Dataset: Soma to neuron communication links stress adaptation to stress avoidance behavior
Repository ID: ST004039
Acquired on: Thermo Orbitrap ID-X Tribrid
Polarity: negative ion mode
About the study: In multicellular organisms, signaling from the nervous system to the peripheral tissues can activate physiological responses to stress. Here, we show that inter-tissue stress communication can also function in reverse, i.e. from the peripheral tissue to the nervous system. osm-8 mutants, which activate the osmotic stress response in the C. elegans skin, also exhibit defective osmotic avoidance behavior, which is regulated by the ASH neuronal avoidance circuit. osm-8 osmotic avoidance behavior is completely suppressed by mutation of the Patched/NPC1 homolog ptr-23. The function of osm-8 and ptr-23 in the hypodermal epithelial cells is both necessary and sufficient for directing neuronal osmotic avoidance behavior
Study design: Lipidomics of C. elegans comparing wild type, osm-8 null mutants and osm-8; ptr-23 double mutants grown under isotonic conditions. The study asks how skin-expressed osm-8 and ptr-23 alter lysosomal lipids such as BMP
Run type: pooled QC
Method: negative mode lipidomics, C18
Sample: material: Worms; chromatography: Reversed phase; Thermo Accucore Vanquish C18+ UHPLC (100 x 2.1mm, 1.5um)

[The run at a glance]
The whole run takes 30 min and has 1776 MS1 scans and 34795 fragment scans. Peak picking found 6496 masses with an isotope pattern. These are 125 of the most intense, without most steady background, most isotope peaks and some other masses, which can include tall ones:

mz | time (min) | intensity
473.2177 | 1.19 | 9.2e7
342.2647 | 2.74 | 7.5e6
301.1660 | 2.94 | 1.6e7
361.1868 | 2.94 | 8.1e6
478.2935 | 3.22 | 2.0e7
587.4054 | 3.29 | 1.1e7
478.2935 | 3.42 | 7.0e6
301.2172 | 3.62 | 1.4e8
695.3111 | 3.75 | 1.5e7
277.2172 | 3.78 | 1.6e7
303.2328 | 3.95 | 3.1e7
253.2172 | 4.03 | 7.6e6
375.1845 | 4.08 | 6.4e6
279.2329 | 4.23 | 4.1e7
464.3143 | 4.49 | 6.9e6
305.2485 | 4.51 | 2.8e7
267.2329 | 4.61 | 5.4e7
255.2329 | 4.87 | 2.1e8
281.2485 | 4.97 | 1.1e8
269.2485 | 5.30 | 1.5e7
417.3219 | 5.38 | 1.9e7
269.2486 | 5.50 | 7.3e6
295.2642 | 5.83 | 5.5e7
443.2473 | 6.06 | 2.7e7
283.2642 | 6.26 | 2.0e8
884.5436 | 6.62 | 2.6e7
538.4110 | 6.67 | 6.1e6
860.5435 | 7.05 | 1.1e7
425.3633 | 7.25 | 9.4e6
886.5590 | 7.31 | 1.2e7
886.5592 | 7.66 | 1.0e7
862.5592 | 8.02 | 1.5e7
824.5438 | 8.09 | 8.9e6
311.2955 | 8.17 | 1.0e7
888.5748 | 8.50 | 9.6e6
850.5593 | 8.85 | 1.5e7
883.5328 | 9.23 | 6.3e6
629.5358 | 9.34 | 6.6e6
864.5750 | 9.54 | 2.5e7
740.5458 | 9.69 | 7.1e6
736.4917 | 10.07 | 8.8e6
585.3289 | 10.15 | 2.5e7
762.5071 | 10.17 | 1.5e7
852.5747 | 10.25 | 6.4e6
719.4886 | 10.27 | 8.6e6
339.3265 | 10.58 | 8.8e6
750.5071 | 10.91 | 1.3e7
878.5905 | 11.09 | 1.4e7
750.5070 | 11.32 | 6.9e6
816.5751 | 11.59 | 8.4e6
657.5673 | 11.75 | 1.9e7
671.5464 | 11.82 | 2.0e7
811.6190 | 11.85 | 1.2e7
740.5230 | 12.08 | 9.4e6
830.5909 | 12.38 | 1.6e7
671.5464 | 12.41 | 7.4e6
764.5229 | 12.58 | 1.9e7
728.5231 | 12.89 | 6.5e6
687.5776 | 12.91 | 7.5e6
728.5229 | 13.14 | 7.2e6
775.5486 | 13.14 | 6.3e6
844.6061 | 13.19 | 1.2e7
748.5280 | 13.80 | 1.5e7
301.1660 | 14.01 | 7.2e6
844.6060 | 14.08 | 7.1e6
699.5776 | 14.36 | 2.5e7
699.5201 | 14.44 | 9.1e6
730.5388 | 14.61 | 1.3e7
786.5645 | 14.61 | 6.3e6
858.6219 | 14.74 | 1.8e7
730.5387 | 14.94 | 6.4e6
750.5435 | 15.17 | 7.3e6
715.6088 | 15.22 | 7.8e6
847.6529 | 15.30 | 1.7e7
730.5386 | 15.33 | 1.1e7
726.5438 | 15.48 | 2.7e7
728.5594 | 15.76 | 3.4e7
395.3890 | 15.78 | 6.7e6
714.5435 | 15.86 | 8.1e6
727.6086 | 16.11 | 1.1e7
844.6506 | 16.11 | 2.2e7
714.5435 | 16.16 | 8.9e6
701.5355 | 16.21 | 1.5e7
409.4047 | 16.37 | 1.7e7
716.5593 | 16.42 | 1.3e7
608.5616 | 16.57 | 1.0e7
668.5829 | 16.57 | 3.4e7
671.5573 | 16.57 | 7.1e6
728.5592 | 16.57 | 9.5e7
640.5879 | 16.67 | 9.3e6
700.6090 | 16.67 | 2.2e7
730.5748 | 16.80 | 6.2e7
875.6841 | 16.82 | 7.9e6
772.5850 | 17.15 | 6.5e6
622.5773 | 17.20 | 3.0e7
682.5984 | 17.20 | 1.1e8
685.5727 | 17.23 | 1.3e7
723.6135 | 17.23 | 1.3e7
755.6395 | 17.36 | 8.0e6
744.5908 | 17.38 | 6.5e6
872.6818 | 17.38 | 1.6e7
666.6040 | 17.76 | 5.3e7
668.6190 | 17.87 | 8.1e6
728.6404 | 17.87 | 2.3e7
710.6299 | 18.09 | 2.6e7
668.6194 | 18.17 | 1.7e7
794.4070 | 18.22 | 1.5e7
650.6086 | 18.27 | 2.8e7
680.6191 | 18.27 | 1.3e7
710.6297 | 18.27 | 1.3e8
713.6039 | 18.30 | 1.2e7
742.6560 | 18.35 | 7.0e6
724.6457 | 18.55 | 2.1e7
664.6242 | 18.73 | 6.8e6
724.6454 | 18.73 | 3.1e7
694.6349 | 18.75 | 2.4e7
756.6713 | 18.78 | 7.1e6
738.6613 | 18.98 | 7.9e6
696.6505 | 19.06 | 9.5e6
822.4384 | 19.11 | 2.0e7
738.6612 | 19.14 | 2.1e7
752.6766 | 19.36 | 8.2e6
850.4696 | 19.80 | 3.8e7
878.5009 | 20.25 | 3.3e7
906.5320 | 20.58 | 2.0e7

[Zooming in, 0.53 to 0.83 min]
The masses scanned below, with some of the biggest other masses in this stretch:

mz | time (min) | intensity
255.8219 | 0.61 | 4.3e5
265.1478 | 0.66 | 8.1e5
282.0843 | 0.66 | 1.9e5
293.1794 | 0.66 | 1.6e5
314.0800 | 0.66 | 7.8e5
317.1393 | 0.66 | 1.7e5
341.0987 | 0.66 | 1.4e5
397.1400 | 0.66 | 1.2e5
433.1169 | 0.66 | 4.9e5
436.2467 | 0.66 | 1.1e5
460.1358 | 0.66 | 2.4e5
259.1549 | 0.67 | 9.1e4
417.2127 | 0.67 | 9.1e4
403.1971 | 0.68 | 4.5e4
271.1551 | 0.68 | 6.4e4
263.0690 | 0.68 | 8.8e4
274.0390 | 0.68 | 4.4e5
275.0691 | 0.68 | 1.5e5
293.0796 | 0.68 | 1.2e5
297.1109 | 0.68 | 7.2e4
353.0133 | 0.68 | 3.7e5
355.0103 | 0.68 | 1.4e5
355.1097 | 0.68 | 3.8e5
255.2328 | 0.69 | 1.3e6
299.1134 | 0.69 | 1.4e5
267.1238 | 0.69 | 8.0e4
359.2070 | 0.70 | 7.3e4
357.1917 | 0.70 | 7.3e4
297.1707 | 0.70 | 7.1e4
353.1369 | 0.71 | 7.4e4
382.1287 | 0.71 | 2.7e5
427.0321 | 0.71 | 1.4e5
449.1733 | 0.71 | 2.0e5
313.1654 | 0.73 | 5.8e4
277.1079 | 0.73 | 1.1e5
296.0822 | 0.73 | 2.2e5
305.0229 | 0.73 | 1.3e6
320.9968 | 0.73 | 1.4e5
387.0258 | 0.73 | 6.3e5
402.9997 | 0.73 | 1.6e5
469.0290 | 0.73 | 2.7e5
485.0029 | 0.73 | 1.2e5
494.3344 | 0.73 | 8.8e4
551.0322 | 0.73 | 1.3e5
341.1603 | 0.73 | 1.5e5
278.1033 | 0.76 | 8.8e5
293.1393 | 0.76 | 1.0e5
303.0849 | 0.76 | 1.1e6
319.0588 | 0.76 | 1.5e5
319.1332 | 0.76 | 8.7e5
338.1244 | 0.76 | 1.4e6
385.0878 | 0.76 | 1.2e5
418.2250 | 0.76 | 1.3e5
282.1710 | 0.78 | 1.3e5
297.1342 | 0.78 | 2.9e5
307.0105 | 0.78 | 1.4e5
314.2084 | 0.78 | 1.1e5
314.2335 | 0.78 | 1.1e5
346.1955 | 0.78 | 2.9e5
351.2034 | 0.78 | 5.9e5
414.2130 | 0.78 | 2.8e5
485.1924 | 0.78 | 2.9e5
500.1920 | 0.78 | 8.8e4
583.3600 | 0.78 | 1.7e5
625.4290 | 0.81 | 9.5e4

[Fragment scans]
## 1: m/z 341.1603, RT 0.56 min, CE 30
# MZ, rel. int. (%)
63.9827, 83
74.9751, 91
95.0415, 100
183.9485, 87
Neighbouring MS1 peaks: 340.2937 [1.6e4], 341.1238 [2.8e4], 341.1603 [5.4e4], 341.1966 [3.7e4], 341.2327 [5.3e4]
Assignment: Tentative composition C17H25O7-. This scan alone may not settle the call. Much of the strong signal is not assigned to this ion. The spectrum may be mixed.

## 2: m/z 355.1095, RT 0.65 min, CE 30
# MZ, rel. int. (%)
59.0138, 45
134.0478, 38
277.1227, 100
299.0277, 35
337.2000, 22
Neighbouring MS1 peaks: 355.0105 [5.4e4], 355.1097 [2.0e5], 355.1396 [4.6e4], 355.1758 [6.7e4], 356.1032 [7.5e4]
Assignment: Ion C13H24ClN2O5S-, likely [M+Cl]- of C13H24N2O5S; structure open. This ion alone may not settle the call. (p = 0.91).
Annotated peaks: 59.0138: C2H3O2- | 134.0478: C7H6N2O-• | 277.1227: C11H21N2O4S-

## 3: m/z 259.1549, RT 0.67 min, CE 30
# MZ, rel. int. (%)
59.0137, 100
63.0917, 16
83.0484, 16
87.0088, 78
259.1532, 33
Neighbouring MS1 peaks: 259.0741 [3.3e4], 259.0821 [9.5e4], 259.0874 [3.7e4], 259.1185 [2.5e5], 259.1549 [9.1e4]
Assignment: Ion C13H23O5-, likely [M-H]- of C13H24O5; structure open. (p = 0.72) The spectrum may be mixed.
Annotated peaks: 59.0137: C2H3O2- | 87.0088: C3H3O3- | 259.1532: precursor

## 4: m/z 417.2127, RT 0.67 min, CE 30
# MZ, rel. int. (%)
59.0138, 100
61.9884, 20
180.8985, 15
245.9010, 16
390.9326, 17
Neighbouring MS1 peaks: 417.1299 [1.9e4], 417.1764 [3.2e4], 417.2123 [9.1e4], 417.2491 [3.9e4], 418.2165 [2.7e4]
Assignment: Tentative composition C20H33O9-. This scan alone may not settle the call. (p = 0.88) The spectrum may be mixed.
Annotated peaks: 59.0138: C2H3O2-

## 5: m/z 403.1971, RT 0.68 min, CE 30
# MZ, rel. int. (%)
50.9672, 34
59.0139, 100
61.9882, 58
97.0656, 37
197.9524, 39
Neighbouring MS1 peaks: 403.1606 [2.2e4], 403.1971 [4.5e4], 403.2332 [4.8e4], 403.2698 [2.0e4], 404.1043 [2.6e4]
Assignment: Tentative composition C19H31O9-. This scan alone may not settle the call. (p = 0.80) The spectrum may be mixed.
Annotated peaks: 59.0139: C2H3O2- | 97.0656: C6H9O-

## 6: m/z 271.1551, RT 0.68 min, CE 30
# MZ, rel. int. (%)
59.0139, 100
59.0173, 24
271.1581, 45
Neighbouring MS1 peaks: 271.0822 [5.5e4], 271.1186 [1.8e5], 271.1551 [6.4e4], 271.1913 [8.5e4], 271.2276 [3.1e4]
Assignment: Composition C14H23O5-; not identified further. This ion alone may not settle the call. (p = 0.94).
Annotated peaks: 59.0139: C2H3O2- | 271.1581: precursor

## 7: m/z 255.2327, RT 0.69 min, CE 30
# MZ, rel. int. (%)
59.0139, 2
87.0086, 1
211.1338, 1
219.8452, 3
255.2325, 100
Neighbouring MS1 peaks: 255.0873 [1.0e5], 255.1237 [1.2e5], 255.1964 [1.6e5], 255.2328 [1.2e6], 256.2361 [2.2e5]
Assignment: Tentative composition C16H31O2-.

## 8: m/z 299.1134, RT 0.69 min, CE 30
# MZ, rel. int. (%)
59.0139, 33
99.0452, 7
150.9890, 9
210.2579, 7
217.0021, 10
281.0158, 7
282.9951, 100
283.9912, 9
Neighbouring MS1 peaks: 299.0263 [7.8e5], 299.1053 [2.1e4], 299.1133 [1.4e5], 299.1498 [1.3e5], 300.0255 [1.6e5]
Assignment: Composition C14H19O7-; not identified further. This ion alone may not settle the call. The spectrum may be mixed.

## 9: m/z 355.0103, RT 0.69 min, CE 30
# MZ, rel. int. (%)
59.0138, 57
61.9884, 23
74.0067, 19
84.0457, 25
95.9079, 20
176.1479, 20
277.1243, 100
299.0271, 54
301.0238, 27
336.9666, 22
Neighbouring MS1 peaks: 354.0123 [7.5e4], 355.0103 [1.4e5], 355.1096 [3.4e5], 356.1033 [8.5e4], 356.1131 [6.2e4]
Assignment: No confident match or formula. The spectrum may be mixed.

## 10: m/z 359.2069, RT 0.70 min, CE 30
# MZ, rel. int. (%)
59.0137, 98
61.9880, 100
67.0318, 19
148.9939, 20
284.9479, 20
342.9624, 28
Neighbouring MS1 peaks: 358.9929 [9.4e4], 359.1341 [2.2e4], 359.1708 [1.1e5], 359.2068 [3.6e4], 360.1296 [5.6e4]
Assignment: Tentative composition C18H31O7-. This scan alone may not settle the call. Much of the strong signal is not assigned to this ion. The spectrum may be mixed.

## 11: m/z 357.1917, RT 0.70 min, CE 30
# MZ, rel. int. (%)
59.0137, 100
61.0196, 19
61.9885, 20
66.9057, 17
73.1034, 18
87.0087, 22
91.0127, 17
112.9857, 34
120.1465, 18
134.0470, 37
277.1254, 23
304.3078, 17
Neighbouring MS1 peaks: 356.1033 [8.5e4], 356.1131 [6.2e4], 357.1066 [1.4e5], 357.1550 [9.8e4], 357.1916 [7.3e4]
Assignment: Tentative composition C18H29O7-. This scan alone may not settle the call. Much of the strong signal is not assigned to this ion. The spectrum may be mixed.

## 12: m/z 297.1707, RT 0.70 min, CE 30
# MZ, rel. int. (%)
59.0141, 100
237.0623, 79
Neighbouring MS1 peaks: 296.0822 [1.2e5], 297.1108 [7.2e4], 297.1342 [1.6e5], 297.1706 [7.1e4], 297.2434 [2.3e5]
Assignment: Tentative composition C16H25O5-. This ion alone may not settle the call. (p = 0.89) The spectrum may be mixed.
Annotated peaks: 59.0141: C2H3O2-

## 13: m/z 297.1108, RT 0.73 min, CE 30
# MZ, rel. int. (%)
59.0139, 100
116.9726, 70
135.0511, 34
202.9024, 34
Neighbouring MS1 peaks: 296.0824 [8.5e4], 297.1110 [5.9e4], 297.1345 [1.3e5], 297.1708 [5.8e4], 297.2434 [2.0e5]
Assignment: Tentative composition C16H18NaO4-. This ion alone may not settle the call. The spectrum may be mixed.

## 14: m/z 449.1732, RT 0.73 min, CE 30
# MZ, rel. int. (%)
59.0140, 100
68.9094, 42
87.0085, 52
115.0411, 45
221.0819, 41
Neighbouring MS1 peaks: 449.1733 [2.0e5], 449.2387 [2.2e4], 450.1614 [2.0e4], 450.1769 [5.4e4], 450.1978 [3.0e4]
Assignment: Tentative composition C24H30ClO6-. (p = 0.64).
Structure candidates for C24H30O6 [M+Cl]-, most likely first: CC(=O)OCC(=O)C1(O)C(C)CC2C3CCC4=CC(=O)C=CC4(C)C3C(=O)CC21C 9% | CC(=O)OCC(=O)C1(O)CCC2C3CC(C)C4=CC(=O)C=CC4(C)C3C(=O)CC21C 3% | none of these 88%
Annotated peaks: 59.0140: C2H3O2- | 87.0085: C3H3O3- | 221.0819: C12H13O4-

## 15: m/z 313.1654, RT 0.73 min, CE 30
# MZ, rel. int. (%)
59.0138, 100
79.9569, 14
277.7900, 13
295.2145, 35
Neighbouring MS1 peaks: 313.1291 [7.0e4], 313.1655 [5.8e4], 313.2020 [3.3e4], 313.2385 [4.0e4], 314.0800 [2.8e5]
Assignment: Tentative composition C16H25O6-. (p = 0.74) The spectrum may be mixed.
Annotated peaks: 59.0138: C2H3O2-

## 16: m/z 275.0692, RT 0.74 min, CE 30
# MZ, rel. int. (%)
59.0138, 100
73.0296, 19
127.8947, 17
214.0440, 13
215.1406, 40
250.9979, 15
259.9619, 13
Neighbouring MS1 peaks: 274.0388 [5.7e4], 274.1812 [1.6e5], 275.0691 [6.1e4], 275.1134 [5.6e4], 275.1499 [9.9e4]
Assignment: Unassigned. The spectrum may be mixed.

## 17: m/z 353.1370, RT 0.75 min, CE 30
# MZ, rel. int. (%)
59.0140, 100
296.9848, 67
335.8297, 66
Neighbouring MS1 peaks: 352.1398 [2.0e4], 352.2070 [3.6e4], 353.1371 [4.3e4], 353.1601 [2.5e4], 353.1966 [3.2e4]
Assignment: Composition C15H26ClO7-; not identified further. This ion alone may not settle the call. The spectrum may be mixed.

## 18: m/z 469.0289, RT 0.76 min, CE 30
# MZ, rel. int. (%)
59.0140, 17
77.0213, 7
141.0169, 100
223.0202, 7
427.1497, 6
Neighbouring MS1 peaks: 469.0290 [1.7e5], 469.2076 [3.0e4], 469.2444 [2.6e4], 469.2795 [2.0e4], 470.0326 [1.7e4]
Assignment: Likely salt cluster ion: C12H18O12Na5-. (p = 0.92)

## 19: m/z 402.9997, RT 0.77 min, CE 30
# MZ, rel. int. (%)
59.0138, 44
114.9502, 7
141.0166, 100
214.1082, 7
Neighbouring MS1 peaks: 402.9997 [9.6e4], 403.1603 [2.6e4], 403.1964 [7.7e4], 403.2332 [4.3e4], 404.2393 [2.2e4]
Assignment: Likely salt cluster ion: C8H15O12PNa3-. This scan alone may not settle the call. (p = 0.95) The spectrum may be mixed.

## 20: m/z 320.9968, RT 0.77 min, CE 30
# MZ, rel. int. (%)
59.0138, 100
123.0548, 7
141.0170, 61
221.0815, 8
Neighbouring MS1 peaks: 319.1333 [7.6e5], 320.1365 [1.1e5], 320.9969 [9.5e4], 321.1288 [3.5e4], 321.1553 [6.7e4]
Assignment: Likely salt cluster ion: C6H12O10PNa2-. This scan alone may not settle the call. (p = 0.94) The spectrum may be mixed.

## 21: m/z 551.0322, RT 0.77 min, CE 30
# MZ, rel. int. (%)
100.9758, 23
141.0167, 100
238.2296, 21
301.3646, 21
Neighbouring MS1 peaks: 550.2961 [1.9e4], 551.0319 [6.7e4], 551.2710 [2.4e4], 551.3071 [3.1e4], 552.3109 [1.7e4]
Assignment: Likely salt cluster ion: C14H21O14Na6-. This scan alone may not settle the call. (p = 0.92) The spectrum may be mixed.

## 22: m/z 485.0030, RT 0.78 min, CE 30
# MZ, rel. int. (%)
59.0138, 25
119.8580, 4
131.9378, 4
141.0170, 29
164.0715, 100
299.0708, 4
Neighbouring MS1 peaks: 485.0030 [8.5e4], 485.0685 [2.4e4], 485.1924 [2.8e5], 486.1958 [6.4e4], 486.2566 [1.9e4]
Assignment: Likely salt cluster ion: C10H18O14PNa4-. (p = 0.53) The spectrum may be mixed.

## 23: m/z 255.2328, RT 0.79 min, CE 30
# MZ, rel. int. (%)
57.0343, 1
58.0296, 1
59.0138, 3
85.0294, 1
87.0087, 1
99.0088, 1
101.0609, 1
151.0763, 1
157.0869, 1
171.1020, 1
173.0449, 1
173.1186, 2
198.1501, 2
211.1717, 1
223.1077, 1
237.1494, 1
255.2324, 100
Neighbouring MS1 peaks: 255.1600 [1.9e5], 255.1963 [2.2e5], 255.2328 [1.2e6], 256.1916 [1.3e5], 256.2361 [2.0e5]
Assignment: Ion C16H31O2-, likely [M-H]- of C16H32O2; structure open.

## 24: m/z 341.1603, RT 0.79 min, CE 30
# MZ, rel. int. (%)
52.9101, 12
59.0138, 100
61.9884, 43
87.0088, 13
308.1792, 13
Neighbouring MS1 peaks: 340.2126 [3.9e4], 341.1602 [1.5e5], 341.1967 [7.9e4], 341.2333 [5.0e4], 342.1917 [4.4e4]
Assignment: Tentative composition C17H25O7-. (p = 0.63) The spectrum may be mixed.
Annotated peaks: 59.0138: C2H3O2- | 87.0088: C3H3O3-

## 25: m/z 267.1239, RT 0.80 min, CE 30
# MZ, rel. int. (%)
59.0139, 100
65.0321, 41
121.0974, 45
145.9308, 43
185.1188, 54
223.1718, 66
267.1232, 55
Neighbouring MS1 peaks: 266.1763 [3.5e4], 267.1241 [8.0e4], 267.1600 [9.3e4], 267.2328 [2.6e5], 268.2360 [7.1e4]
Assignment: Tentative composition C14H19O5-. This ion alone may not settle the call. The spectrum may be mixed.

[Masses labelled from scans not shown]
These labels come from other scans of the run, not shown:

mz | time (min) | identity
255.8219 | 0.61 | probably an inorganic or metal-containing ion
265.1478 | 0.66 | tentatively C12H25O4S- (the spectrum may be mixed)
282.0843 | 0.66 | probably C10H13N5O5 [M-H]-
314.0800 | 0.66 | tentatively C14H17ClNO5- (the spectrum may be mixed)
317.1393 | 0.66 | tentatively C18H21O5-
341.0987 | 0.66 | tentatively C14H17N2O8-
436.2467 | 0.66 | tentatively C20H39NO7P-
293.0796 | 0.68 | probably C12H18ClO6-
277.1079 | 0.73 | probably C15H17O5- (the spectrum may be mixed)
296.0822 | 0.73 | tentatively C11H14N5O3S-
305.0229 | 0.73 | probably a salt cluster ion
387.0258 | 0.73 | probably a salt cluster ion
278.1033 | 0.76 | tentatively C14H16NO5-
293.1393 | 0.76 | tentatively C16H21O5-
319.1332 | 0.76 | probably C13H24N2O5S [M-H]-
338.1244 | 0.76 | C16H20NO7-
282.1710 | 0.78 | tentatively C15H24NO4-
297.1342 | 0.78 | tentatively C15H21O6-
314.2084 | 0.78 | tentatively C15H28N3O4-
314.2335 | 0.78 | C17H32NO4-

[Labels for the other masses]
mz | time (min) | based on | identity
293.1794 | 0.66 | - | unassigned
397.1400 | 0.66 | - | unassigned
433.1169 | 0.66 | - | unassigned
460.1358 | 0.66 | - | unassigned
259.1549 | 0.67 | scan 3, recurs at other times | probably C13H24O5 [M-H]- (the spectrum may be mixed) (perhaps background, or a peak's tail)
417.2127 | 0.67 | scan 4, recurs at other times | tentatively C20H33O9- (the spectrum may be mixed) (perhaps background, or a peak's tail)
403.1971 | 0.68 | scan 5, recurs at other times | tentatively C19H31O9- (the spectrum may be mixed) (perhaps background, or a peak's tail)
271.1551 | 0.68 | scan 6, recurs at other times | probably C14H23O5- (perhaps background, or a peak's tail)
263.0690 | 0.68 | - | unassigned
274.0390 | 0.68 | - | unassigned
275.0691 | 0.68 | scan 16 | unassigned
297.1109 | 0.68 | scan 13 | tentatively C16H18NaO4- (the spectrum may be mixed)
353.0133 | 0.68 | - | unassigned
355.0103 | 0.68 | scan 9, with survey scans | probably an isotope peak of 353.0133
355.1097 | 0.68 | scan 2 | probably C13H24N2O5S [M+Cl]-
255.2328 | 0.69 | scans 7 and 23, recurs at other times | probably C16H32O2 [M-H]- (perhaps background, or a peak's tail)
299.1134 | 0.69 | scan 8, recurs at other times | probably C14H19O7- (the spectrum may be mixed) (perhaps background, or a peak's tail)
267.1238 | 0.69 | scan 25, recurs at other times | tentatively C14H19O5- (the spectrum may be mixed) (perhaps background, or a peak's tail)
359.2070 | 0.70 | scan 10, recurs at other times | tentatively C18H31O7- (the spectrum may be mixed) (perhaps background, or a peak's tail)
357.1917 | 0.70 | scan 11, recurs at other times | tentatively C18H29O7- (the spectrum may be mixed) (perhaps background, or a peak's tail)
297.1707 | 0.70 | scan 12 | tentatively C16H25O5- (the spectrum may be mixed)
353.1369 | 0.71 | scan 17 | probably C15H26ClO7- (the spectrum may be mixed)
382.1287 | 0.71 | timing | probably [M+NO3]- of the molecule that gives 355.1097 (C13H24N2O5S)
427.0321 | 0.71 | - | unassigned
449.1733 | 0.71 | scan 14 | tentatively C24H30ClO6-
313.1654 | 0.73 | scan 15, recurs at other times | tentatively C16H25O6- (the spectrum may be mixed) (perhaps background, or a peak's tail)
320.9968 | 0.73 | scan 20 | probably a salt cluster ion
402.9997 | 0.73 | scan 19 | probably a salt cluster ion
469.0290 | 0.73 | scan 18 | probably a salt cluster ion
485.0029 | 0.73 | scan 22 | probably a salt cluster ion
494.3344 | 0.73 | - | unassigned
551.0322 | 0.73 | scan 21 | probably a salt cluster ion
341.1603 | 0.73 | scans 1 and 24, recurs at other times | tentatively C17H25O7- (the spectrum may be mixed) (perhaps background, or a peak's tail)
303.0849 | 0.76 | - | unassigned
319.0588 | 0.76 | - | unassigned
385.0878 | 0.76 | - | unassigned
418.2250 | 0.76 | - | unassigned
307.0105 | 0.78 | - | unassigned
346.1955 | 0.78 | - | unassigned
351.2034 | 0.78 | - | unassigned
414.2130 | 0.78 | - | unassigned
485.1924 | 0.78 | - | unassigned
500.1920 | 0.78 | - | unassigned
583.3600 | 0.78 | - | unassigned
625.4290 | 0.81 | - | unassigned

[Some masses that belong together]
- At 0.68 min, 2 masses probably come from one molecule, C13H24N2O5S: 355.1097 [M+Cl]- and 382.1287 [M+NO3]-.